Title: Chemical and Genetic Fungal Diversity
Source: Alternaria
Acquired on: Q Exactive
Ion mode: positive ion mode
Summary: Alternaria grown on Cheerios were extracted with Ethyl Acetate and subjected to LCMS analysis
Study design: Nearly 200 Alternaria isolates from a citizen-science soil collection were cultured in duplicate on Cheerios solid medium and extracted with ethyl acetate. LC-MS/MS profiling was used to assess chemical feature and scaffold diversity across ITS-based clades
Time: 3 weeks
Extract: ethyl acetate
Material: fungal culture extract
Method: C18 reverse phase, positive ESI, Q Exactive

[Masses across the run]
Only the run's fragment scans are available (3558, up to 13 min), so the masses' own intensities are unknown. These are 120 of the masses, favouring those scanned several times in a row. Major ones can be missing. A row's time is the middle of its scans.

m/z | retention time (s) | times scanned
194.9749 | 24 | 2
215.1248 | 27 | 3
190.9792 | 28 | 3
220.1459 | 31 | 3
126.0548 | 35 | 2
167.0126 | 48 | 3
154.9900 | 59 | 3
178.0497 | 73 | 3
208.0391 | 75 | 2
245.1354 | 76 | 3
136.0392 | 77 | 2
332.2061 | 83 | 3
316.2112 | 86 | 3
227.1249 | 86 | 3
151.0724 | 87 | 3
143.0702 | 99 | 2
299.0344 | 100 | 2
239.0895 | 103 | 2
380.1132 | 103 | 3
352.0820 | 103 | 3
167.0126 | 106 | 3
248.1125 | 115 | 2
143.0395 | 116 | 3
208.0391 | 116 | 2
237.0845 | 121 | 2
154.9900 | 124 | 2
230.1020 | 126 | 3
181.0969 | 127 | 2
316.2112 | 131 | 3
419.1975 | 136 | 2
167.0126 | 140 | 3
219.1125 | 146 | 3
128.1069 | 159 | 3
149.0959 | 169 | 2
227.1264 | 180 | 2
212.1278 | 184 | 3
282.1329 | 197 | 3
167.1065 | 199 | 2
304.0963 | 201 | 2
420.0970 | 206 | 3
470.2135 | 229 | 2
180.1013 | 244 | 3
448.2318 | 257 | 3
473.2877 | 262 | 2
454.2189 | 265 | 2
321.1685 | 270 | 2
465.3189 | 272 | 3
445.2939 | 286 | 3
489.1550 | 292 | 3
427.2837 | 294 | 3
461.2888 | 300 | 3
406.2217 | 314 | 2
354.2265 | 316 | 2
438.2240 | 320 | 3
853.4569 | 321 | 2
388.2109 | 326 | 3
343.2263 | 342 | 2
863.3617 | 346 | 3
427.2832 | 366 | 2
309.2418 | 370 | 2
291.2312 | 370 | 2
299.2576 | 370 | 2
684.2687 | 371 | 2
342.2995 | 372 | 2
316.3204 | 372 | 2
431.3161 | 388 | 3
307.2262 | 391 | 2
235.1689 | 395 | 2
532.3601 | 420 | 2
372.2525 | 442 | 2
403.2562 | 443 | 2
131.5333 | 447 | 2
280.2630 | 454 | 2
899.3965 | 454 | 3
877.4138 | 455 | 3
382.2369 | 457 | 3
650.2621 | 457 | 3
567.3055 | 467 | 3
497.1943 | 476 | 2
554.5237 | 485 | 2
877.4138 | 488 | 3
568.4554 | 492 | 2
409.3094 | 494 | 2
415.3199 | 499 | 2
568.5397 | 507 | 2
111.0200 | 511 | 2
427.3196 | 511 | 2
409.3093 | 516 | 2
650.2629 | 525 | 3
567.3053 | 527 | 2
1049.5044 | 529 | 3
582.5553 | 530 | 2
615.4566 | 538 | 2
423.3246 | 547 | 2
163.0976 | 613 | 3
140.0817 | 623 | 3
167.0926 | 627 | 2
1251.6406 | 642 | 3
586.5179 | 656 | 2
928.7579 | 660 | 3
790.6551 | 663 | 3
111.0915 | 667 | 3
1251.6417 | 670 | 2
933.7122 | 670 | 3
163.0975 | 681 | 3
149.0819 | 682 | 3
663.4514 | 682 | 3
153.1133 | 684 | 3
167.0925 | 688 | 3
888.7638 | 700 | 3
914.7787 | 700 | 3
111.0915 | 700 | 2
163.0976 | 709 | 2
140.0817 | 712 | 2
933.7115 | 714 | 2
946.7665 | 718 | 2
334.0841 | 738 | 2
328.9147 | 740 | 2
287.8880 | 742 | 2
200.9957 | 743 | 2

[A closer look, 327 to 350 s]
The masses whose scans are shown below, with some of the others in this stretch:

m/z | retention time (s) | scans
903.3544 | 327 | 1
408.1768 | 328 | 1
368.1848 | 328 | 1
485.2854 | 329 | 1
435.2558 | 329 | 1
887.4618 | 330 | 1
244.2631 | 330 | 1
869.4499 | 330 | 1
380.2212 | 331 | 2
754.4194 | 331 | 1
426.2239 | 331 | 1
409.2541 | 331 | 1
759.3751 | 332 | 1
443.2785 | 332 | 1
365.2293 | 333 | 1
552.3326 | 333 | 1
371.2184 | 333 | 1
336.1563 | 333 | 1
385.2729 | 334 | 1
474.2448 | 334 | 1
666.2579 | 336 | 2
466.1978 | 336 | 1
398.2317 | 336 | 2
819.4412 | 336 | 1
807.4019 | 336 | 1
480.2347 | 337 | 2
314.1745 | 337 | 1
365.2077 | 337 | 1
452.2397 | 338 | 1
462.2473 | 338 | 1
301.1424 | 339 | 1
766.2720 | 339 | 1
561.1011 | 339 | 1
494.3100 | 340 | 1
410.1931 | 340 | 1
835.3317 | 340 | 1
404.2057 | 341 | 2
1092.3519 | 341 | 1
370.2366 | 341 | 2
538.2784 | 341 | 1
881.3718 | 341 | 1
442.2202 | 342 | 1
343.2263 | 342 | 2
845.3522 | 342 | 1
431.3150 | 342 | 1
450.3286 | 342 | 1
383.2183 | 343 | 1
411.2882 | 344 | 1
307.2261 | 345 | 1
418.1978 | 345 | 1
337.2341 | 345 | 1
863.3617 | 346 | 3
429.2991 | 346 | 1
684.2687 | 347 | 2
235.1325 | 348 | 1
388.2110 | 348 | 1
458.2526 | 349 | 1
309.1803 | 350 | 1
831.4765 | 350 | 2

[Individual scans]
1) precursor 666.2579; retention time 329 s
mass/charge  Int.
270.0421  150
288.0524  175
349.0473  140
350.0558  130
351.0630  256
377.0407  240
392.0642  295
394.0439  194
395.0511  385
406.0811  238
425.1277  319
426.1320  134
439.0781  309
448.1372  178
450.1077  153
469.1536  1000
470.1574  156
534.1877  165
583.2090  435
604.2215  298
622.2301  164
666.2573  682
No formula scored well. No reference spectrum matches.

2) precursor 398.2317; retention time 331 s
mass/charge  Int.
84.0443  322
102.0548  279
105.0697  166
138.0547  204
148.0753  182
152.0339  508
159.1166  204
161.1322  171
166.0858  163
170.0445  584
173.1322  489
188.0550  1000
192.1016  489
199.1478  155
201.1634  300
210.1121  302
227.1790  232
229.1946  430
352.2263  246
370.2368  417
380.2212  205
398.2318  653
Likely formula C24H31NO4 ([M+H]+, ion C24H32NO4+). Likely class: Pyrrolines.
Peak formulas, by exact mass: m/z 398.2318 C24H32NO4+ precursor; m/z 380.2212 C24H30NO3+ (H2O lost); m/z 370.2368 C23H32NO3+ (CO lost); m/z 352.2263 C23H30NO2+ (CH2O2 lost); m/z 229.1946 C17H25+; m/z 227.1790 C17H23+; m/z 210.1121 C11H16NO3+; m/z 201.1634 C15H21+; m/z 199.1478 C15H19+; m/z 192.1016 C11H14NO2+; m/z 173.1322 C13H17+; m/z 170.0445 C7H8NO4+; m/z 166.0858 C9H12NO2+; m/z 161.1322 C12H17+; m/z 159.1166 C12H15+; m/z 152.0339 C7H6NO3+; m/z 148.0753 C9H10NO+; m/z 138.0547 C7H8NO2+; m/z 105.0697 C8H9+; m/z 102.0548 C4H8NO2+; m/z 84.0443 C4H6NO+
Candidates for C24H31NO4 [M+H]+, with the chance of each: Altercrasin E, CC=CC1C=C2C=CC3CC(C)CCC3C2(C)C(=O)C12C(=O)NC(C(C)O)C2=O, p=15%; CC=CC=CC1C=CC2CC(C)C=CC2C1(C)C(O)=C1C(=O)NC(C(C)O)C1=O (in silico), p=10%; not listed, p=75%

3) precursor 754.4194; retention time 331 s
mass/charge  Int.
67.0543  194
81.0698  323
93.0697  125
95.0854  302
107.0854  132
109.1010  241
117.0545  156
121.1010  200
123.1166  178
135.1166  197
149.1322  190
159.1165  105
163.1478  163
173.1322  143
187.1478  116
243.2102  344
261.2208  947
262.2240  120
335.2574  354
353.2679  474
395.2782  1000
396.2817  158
Candidate ion formulas, none certain: C35H64NO16+ 0.59. Top candidate: [M+NH4]+ of C35H60O16. If C35H64NO16+: assigned product ions: 395.2782 C23H39O5+, 353.2679 C21H37O4+, 335.2574 C21H35O3+, 261.2208 C18H29O+, 243.2102 C18H27+, 187.1478 C14H19+, 173.1322 C13H17+, 163.1478 C12H19+, 159.1165 C12H15+, 149.1322 C11H17+, 135.1166 C10H15+, 123.1166 C9H15+, 121.1010 C9H13+, 117.0545 C5H9O3+, 109.1010 C8H13+, 107.0854 C8H11+, 95.0854 C7H11+, 93.0697 C7H9+, 81.0698 C6H9+, 67.0543 C5H7+. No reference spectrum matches.

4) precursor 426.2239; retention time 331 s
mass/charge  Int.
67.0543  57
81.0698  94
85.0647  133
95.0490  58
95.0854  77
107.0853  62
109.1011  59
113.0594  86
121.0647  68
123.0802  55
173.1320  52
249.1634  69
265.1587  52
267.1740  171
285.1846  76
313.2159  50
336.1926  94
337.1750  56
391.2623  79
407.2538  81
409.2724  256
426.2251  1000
Ion formula probably C23H33NNaO5+. Another ion of the same compound would help confirm this.
Peak formulas, by exact mass: m/z 426.2251 C23H33NNaO5+ precursor; m/z 336.1926 C20H27NNaO2+ (C3H6O3 lost); m/z 313.2159 C21H29O2+; m/z 285.1846 C19H25O2+; m/z 267.1740 C19H23O+; m/z 265.1587 C19H21O+; m/z 249.1634 C19H21+; m/z 173.1320 C13H17+; m/z 123.0802 C8H11O+; m/z 121.0647 C8H9O+; m/z 113.0594 C6H9O2+; m/z 109.1011 C8H13+; m/z 107.0853 C8H11+; m/z 95.0854 C7H11+; m/z 95.0490 C6H7O+; m/z 85.0647 C5H9O+; m/z 81.0698 C6H9+; m/z 67.0543 C5H7+

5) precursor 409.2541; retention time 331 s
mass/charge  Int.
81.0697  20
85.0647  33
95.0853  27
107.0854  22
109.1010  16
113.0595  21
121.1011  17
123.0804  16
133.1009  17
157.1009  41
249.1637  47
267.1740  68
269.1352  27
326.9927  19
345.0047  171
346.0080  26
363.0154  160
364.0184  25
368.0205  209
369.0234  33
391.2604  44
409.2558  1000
Low-mass fragments fit 157.1009 C12H13+, 133.1009 C10H13+, 123.0804 C8H11O+, 121.1011 C9H13+, 113.0595 C6H9O2+, 109.1010 C8H13+, 107.0854 C8H11+, 95.0853 C7H11+, 85.0647 C5H9O+, 81.0697 C6H9+. No formula scored well. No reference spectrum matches.

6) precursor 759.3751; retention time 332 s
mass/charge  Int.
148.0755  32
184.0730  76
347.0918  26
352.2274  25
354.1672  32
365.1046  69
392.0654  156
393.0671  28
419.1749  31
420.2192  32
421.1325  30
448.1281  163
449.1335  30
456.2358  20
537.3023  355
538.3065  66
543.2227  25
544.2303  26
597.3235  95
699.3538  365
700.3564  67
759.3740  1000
Precursor loses C2H4O2 to 699.3538, C6H10O5 to 597.3235. No formula scored well. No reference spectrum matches.

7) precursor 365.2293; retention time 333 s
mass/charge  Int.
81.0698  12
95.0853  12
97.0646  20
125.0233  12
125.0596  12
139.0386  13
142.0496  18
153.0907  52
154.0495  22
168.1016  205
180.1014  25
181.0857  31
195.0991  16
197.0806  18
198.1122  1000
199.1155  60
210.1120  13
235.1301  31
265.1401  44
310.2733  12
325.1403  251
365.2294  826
Composition C19H34NaO5+; not identified further. A better scan would help confirm this. Some main peaks are unassigned, so the spectrum may be mixed.

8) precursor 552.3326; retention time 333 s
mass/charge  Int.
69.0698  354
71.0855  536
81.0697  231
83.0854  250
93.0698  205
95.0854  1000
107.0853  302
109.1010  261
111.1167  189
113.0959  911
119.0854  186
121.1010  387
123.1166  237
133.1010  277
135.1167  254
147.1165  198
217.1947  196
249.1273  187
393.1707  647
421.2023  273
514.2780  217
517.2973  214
Low-mass fragments fit 147.1165 C11H15+, 135.1167 C10H15+, 133.1010 C10H13+, 123.1166 C9H15+, 121.1010 C9H13+, 119.0854 C9H11+, 113.0959 C7H13O+, 111.1167 C8H15+, 109.1010 C8H13+, 107.0853 C8H11+, 95.0854 C7H11+, 93.0698 C7H9+, 83.0854 C6H11+, 81.0697 C6H9+, 71.0855 C5H11+, 69.0698 C5H9+. No formula scored well. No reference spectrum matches.

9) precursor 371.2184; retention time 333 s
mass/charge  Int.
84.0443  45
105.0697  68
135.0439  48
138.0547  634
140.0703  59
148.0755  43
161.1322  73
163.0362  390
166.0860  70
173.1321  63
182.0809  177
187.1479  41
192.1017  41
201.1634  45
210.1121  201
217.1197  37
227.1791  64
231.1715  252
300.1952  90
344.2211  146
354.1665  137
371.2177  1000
Composition C21H32NaO4+; not identified further. A better scan would help confirm this.

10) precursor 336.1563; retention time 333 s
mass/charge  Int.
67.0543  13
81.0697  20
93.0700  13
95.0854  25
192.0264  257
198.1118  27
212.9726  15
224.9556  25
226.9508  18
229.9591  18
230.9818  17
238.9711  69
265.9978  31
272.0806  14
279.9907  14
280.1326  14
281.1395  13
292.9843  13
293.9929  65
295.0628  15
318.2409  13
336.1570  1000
Composition C19H23NNaO3+; not identified further. Another ion of the same compound would help confirm this.

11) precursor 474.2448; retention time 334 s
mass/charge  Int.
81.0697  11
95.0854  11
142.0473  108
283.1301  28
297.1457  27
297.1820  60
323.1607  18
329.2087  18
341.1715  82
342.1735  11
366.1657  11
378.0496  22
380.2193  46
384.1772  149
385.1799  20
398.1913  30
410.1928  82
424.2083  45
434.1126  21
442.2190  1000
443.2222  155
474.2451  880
Ion formula probably C24H37NNaO7+.
Peak formulas, by exact mass: m/z 474.2451 C24H37NNaO7+ precursor; m/z 442.2190 C23H33NNaO6+ (CH4O lost); m/z 384.1772 C20H27NNaO5+ (C4H10O2 lost); m/z 380.2193 C22H31NNaO3+ (C2H6O4 lost); m/z 341.1715 C19H26NaO4+; m/z 297.1820 C18H26NaO2+; m/z 142.0473 C4H9NNaO3+

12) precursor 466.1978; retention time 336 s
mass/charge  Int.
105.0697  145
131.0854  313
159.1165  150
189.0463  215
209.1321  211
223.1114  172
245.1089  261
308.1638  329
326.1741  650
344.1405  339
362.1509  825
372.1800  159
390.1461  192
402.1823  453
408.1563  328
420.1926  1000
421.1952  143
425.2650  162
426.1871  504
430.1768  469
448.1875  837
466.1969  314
Precursor loses H2O to 448.1875, 2 H2O to 430.1768, CH2O2 to 420.1926, CH2O2 + H2O to 402.1823. Candidate ion formulas, none certain: C23H33NO7P+ 0.69. Top candidate: [M+H]+ of C23H32NO7P. If C23H33NO7P+: fragments: 448.1875 C23H31NO6P+, 430.1768 C23H29NO5P+, 420.1926 C22H31NO5P+, 408.1563 C20H27NO6P+, 402.1823 C22H29NO4P+, 390.1461 C20H25NO5P+, 362.1509 C19H25NO4P+, 344.1405 C19H23NO3P+, 326.1741 C20H24NO3+, 308.1638 C20H22NO2+, 223.1114 C16H15O+, 209.1321 C16H17+, 159.1165 C12H15+, 131.0854 C10H11+, 105.0697 C8H9+. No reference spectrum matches.

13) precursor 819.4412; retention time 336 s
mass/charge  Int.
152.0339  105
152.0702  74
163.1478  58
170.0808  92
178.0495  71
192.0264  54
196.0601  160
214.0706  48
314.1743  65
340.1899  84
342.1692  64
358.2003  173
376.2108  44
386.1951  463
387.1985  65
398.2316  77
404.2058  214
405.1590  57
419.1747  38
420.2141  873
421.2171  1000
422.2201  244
Low-mass fragments fit 170.0808 C8H12NO3+, 163.1478 C12H19+, 152.0702 C8H10NO2+. No formula scored well. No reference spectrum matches.

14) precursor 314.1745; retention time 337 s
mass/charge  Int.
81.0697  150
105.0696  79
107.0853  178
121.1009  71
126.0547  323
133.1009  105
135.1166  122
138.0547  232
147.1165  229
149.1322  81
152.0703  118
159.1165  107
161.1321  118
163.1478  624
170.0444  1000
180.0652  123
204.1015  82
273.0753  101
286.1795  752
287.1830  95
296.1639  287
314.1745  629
Composition C19H24NO3+; not identified further.
Peak formulas, by exact mass: m/z 314.1745 C19H24NO3+ precursor; m/z 296.1639 C19H22NO2+ (H2O lost); m/z 286.1795 C18H24NO2+ (CO lost); m/z 204.1015 C12H14NO2+; m/z 180.0652 C9H10NO3+; m/z 163.1478 C12H19+; m/z 161.1321 C12H17+; m/z 159.1165 C12H15+; m/z 152.0703 C8H10NO2+; m/z 149.1322 C11H17+; m/z 147.1165 C11H15+; m/z 138.0547 C7H8NO2+; m/z 135.1166 C10H15+; m/z 133.1009 C10H13+; m/z 126.0547 C6H8NO2+; m/z 121.1009 C9H13+; m/z 107.0853 C8H11+; m/z 105.0696 C8H9+; m/z 81.0697 C6H9+

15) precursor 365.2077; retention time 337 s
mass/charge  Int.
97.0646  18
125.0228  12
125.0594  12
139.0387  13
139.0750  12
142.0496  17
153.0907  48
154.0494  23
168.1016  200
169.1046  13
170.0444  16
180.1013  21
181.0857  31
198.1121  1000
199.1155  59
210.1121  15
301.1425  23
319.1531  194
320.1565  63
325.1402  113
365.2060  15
Ion formula probably C22H30NaO3+. Another ion of the same compound would help confirm this. Some main peaks are unassigned, so the spectrum may be mixed.

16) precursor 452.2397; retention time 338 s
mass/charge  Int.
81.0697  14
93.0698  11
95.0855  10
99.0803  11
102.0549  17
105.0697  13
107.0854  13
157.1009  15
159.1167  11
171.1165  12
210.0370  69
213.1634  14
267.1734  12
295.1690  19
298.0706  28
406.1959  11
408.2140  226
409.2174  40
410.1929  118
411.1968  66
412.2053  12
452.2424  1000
Precursor loses C3H6 to 410.1929. Low-mass fragments fit 171.1165 C13H15+, 157.1009 C12H13+, 107.0854 C8H11+, 105.0697 C8H9+, 102.0549 C4H8NO2+, 81.0697 C6H9+. Candidate ion formulas, none certain: C20H39NO8P+ 0.15. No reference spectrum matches.

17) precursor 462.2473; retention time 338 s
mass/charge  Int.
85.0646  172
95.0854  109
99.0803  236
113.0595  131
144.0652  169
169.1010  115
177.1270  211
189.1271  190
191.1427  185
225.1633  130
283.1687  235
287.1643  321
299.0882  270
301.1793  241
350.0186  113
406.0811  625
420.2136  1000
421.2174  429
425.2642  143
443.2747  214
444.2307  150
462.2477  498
Low-mass fragments fit 169.1010 C13H13+, 144.0652 C6H10NO3+, 113.0595 C6H9O2+, 99.0803 C6H11O+, 95.0854 C7H11+, 85.0646 C5H9O+. No formula scored well. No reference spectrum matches.

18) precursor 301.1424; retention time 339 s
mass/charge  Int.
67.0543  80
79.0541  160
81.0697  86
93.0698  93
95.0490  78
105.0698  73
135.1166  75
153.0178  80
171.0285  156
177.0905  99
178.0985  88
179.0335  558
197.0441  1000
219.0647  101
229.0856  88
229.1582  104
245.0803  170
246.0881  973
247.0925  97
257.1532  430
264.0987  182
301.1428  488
Ion formula probably C18H21O4+.
Peak formulas, by exact mass: m/z 301.1428 C18H21O4+ precursor; m/z 257.1532 C17H21O2+ (CO2 lost); m/z 246.0881 C14H14O4+•; m/z 245.0803 C14H13O4+ (C4H8 lost); m/z 229.1582 C16H21O+ (C2O3 lost); m/z 229.0856 C14H13O3+ (C4H8O lost); m/z 219.0647 C12H11O4+ (C6H10 lost); m/z 179.0335 C9H7O4+; m/z 177.0905 C11H13O2+; m/z 153.0178 C7H5O4+; m/z 135.1166 C10H15+; m/z 105.0698 C8H9+; m/z 95.0490 C6H7O+; m/z 93.0698 C7H9+; m/z 81.0697 C6H9+; m/z 79.0541 C6H7+; m/z 67.0543 C5H7+

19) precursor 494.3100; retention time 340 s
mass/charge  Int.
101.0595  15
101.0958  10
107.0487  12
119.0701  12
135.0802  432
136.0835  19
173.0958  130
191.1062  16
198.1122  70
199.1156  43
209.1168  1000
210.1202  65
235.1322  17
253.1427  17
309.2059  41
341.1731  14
[M+NH4]+ of C27H40O7, probably CCCCOCCOCC(O)COc1ccc(C(C)(C)c2ccc(OCC(O)CO)cc2)cc1. Likely class: Benzene and substituted derivatives.
Peak formulas, by exact mass: m/z 309.2059 C18H29O4+; m/z 209.1168 C12H17O3+ (*C(C)(C)c1ccc(OCC(O)CO)cc1); m/z 198.1122 C10H16NO3+; m/z 173.0958 C12H13O+; m/z 135.0802 C9H11O+
Candidates for C27H40O7 [M+NH4]+, with the chance of each: CCCCOCCOCC(O)COc1ccc(C(C)(C)c2ccc(OCC(O)CO)cc2)cc1, p=78%; not listed, p=22%

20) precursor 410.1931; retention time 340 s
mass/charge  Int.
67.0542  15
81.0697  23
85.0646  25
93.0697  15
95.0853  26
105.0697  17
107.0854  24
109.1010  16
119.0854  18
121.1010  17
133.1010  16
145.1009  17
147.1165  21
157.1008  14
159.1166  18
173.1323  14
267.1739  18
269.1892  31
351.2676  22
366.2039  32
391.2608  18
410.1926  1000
Composition C22H29NNaO5+; not identified further. Another ion of the same compound would help confirm this.
Peak formulas, by exact mass: m/z 410.1926 C22H29NNaO5+ precursor; m/z 366.2039 C21H29NNaO3+ (CO2 lost); m/z 269.1892 C19H25O+; m/z 267.1739 C19H23O+; m/z 173.1323 C13H17+; m/z 159.1166 C12H15+; m/z 157.1008 C12H13+; m/z 147.1165 C11H15+; m/z 145.1009 C11H13+; m/z 133.1010 C10H13+; m/z 121.1010 C9H13+; m/z 119.0854 C9H11+; m/z 109.1010 C8H13+; m/z 107.0854 C8H11+; m/z 105.0697 C8H9+; m/z 95.0853 C7H11+; m/z 93.0697 C7H9+; m/z 85.0646 C5H9O+; m/z 81.0697 C6H9+; m/z 67.0542 C5H7+

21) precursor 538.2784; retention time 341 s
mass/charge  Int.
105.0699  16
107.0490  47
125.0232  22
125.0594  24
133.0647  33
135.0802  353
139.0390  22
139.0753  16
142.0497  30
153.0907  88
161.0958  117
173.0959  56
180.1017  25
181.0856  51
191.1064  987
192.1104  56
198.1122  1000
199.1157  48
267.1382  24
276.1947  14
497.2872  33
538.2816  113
Candidate ion formulas, none certain: C31H40NO7+ 0.75. If C31H40NO7+: peaks explained: 198.1122 C10H16NO3+, 191.1064 C12H15O2+, 181.0856 C10H13O3+, 173.0959 C12H13O+, 161.0958 C11H13O+, 153.0907 C9H13O2+, 135.0802 C9H11O+, 107.0490 C7H7O+. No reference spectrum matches.

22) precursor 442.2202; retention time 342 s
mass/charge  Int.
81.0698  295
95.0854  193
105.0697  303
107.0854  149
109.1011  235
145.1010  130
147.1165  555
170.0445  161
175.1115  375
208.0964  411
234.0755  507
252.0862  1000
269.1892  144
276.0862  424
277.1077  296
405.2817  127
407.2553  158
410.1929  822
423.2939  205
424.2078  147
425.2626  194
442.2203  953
Likely formula C25H31NO6 ([M+H]+, ion C25H32NO6+).
Peak formulas, by exact mass: m/z 442.2203 C25H32NO6+ precursor; m/z 276.0862 C14H14NO5+; m/z 269.1892 C19H25O+; m/z 252.0862 C12H14NO5+; m/z 234.0755 C12H12NO4+; m/z 208.0964 C11H14NO3+; m/z 175.1115 C12H15O+; m/z 170.0445 C7H8NO4+; m/z 147.1165 C11H15+; m/z 145.1010 C11H13+; m/z 109.1011 C8H13+; m/z 107.0854 C8H11+; m/z 105.0697 C8H9+; m/z 95.0854 C7H11+; m/z 81.0698 C6H9+

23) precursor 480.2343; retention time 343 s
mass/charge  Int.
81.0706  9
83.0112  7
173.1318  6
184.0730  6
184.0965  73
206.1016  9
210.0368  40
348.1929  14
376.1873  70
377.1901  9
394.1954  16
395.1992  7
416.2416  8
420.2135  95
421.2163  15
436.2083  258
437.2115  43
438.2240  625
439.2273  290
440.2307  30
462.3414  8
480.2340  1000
Likely formula C26H35NO6 ([M+Na]+, ion C26H35NNaO6+).
Peak formulas, by exact mass: m/z 480.2340 C26H35NNaO6+ precursor; m/z 438.2240 C24H33NNaO5+ (C2H2O lost); m/z 436.2083 C24H31NNaO5+ (C2H4O lost); m/z 420.2135 C24H31NNaO4+ (C2H4O2 lost); m/z 376.1873 C22H27NNaO3+; m/z 210.0368 C7H9NNaO5+; m/z 184.0965 C9H14NO3+

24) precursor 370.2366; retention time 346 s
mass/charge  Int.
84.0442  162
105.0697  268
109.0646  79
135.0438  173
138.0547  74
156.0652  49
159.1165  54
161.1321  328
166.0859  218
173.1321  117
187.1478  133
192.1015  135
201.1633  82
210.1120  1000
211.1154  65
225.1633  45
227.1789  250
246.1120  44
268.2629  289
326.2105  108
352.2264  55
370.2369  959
Composition C23H32NO3+; not identified further.
Peak formulas, by exact mass: m/z 370.2369 C23H32NO3+ precursor; m/z 352.2264 C23H30NO2+ (H2O lost); m/z 326.2105 C21H28NO2+ (C2H4O lost); m/z 246.1120 C14H16NO3+; m/z 227.1789 C17H23+; m/z 225.1633 C17H21+; m/z 210.1120 C11H16NO3+; m/z 201.1633 C15H21+; m/z 192.1015 C11H14NO2+; m/z 187.1478 C14H19+; m/z 173.1321 C13H17+; m/z 166.0859 C9H12NO2+; m/z 161.1321 C12H17+; m/z 159.1165 C12H15+; m/z 156.0652 C7H10NO3+; m/z 138.0547 C7H8NO2+; m/z 135.0438 C8H7O2+; m/z 109.0646 C7H9O+; m/z 105.0697 C8H9+; m/z 84.0442 C4H6NO+

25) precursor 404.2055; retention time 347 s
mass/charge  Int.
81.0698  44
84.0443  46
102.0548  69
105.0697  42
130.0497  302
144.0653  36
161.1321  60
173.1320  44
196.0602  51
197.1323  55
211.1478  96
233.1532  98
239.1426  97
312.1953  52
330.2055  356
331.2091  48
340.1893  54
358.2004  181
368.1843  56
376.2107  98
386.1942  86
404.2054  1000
Likely formula C22H29NO6 ([M+H]+, ion C22H30NO6+).
Peak formulas, by exact mass: m/z 404.2054 C22H30NO6+ precursor; m/z 386.1942 C22H28NO5+ (H2O lost); m/z 376.2107 C21H30NO5+ (CO lost); m/z 368.1843 C22H26NO4+ (2 H2O lost); m/z 358.2004 C21H28NO4+ (CH2O2 lost); m/z 340.1893 C21H26NO3+ (CH2O2 + H2O lost); m/z 330.2055 C20H28NO3+ (C2H2O3 lost); m/z 312.1953 C20H26NO2+ (C2H4O4 lost); m/z 239.1426 C17H19O+; m/z 233.1532 C15H21O2+; m/z 211.1478 C16H19+; m/z 197.1323 C15H17+; m/z 196.0602 C9H10NO4+; m/z 173.1320 C13H17+; m/z 161.1321 C12H17+; m/z 144.0653 C6H10NO3+; m/z 130.0497 C5H8NO3+; m/z 105.0697 C8H9+; m/z 102.0548 C4H8NO2+; m/z 84.0443 C4H6NO+; m/z 81.0698 C6H9+

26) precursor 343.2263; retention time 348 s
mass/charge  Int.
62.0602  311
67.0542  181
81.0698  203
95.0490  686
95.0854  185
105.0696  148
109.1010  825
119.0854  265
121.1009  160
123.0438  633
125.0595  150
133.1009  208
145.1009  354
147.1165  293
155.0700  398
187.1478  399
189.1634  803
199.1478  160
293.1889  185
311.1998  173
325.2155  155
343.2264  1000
Composition C22H31O3+; not identified further.
Peak formulas, by exact mass: m/z 343.2264 C22H31O3+ precursor; m/z 325.2155 C22H29O2+ (H2O lost); m/z 311.1998 C21H27O2+ (CH4O lost); m/z 293.1889 C21H25O+; m/z 199.1478 C15H19+; m/z 189.1634 C14H21+; m/z 187.1478 C14H19+; m/z 155.0700 C8H11O3+; m/z 147.1165 C11H15+; m/z 145.1009 C11H13+; m/z 133.1009 C10H13+; m/z 125.0595 C7H9O2+; m/z 123.0438 C7H7O2+; m/z 121.1009 C9H13+; m/z 119.0854 C9H11+; m/z 109.1010 C8H13+; m/z 105.0696 C8H9+; m/z 95.0854 C7H11+; m/z 95.0490 C6H7O+; m/z 81.0698 C6H9+; m/z 67.0542 C5H7+

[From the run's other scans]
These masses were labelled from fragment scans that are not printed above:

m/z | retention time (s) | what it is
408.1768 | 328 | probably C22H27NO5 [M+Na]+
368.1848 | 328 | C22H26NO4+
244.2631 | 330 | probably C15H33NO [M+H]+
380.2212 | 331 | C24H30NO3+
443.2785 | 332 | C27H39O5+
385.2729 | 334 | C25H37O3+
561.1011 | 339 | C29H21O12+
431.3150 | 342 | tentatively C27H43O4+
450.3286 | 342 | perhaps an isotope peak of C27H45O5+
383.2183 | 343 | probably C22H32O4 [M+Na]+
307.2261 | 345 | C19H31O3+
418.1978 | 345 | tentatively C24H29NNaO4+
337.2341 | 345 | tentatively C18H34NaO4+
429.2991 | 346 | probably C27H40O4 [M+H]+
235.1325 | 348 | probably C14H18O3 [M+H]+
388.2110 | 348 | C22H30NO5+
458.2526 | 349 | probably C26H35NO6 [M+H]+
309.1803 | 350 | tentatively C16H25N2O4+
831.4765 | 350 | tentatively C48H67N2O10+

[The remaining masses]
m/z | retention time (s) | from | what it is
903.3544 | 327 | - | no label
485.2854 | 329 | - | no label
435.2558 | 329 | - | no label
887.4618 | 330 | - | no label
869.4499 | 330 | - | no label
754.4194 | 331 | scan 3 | no label
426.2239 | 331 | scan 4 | tentatively C23H33NNaO5+
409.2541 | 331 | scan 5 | no label
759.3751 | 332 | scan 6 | no label
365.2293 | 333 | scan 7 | probably C19H34NaO5+ (the spectrum may be mixed)
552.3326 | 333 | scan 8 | no label
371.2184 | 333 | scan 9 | probably C21H32NaO4+
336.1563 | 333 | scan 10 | probably C19H23NNaO3+
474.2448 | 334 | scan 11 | tentatively C24H37NNaO7+
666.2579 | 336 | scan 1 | no label
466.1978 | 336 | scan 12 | no label
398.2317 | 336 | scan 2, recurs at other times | probably C24H31NO4 [M+H]+ (perhaps background, or a peak's tail)
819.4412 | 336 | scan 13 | no label
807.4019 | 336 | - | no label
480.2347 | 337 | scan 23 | probably C26H35NO6 [M+Na]+
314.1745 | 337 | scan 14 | C19H24NO3+
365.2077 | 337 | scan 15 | tentatively C22H30NaO3+ (the spectrum may be mixed)
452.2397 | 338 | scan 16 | no label
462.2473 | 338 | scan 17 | no label
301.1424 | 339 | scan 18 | tentatively C18H21O4+
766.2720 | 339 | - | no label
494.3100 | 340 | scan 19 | likely CCCCOCCOCC(O)COc1ccc(C(C)(C)c2ccc(OCC(O)CO)cc2)cc1, C27H40O7 [M+NH4]+, usually a lab contaminant
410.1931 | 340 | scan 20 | probably C22H29NNaO5+
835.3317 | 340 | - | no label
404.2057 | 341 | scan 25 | probably C22H29NO6 [M+H]+
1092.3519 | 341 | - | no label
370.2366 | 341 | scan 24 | C23H32NO3+
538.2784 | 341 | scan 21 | no label
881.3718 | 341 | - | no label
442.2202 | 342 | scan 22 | probably C25H31NO6 [M+H]+
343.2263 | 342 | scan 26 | C22H31O3+
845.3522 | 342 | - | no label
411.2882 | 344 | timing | probably [M+H-H2O]+ of the molecule that gives 429.2991 (C27H40O4)
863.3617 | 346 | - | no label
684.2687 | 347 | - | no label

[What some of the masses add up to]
- At 346 s, 2 masses probably come from one molecule, C27H40O4: 429.2991 [M+H]+ and 411.2882 [M+H-H2O]+.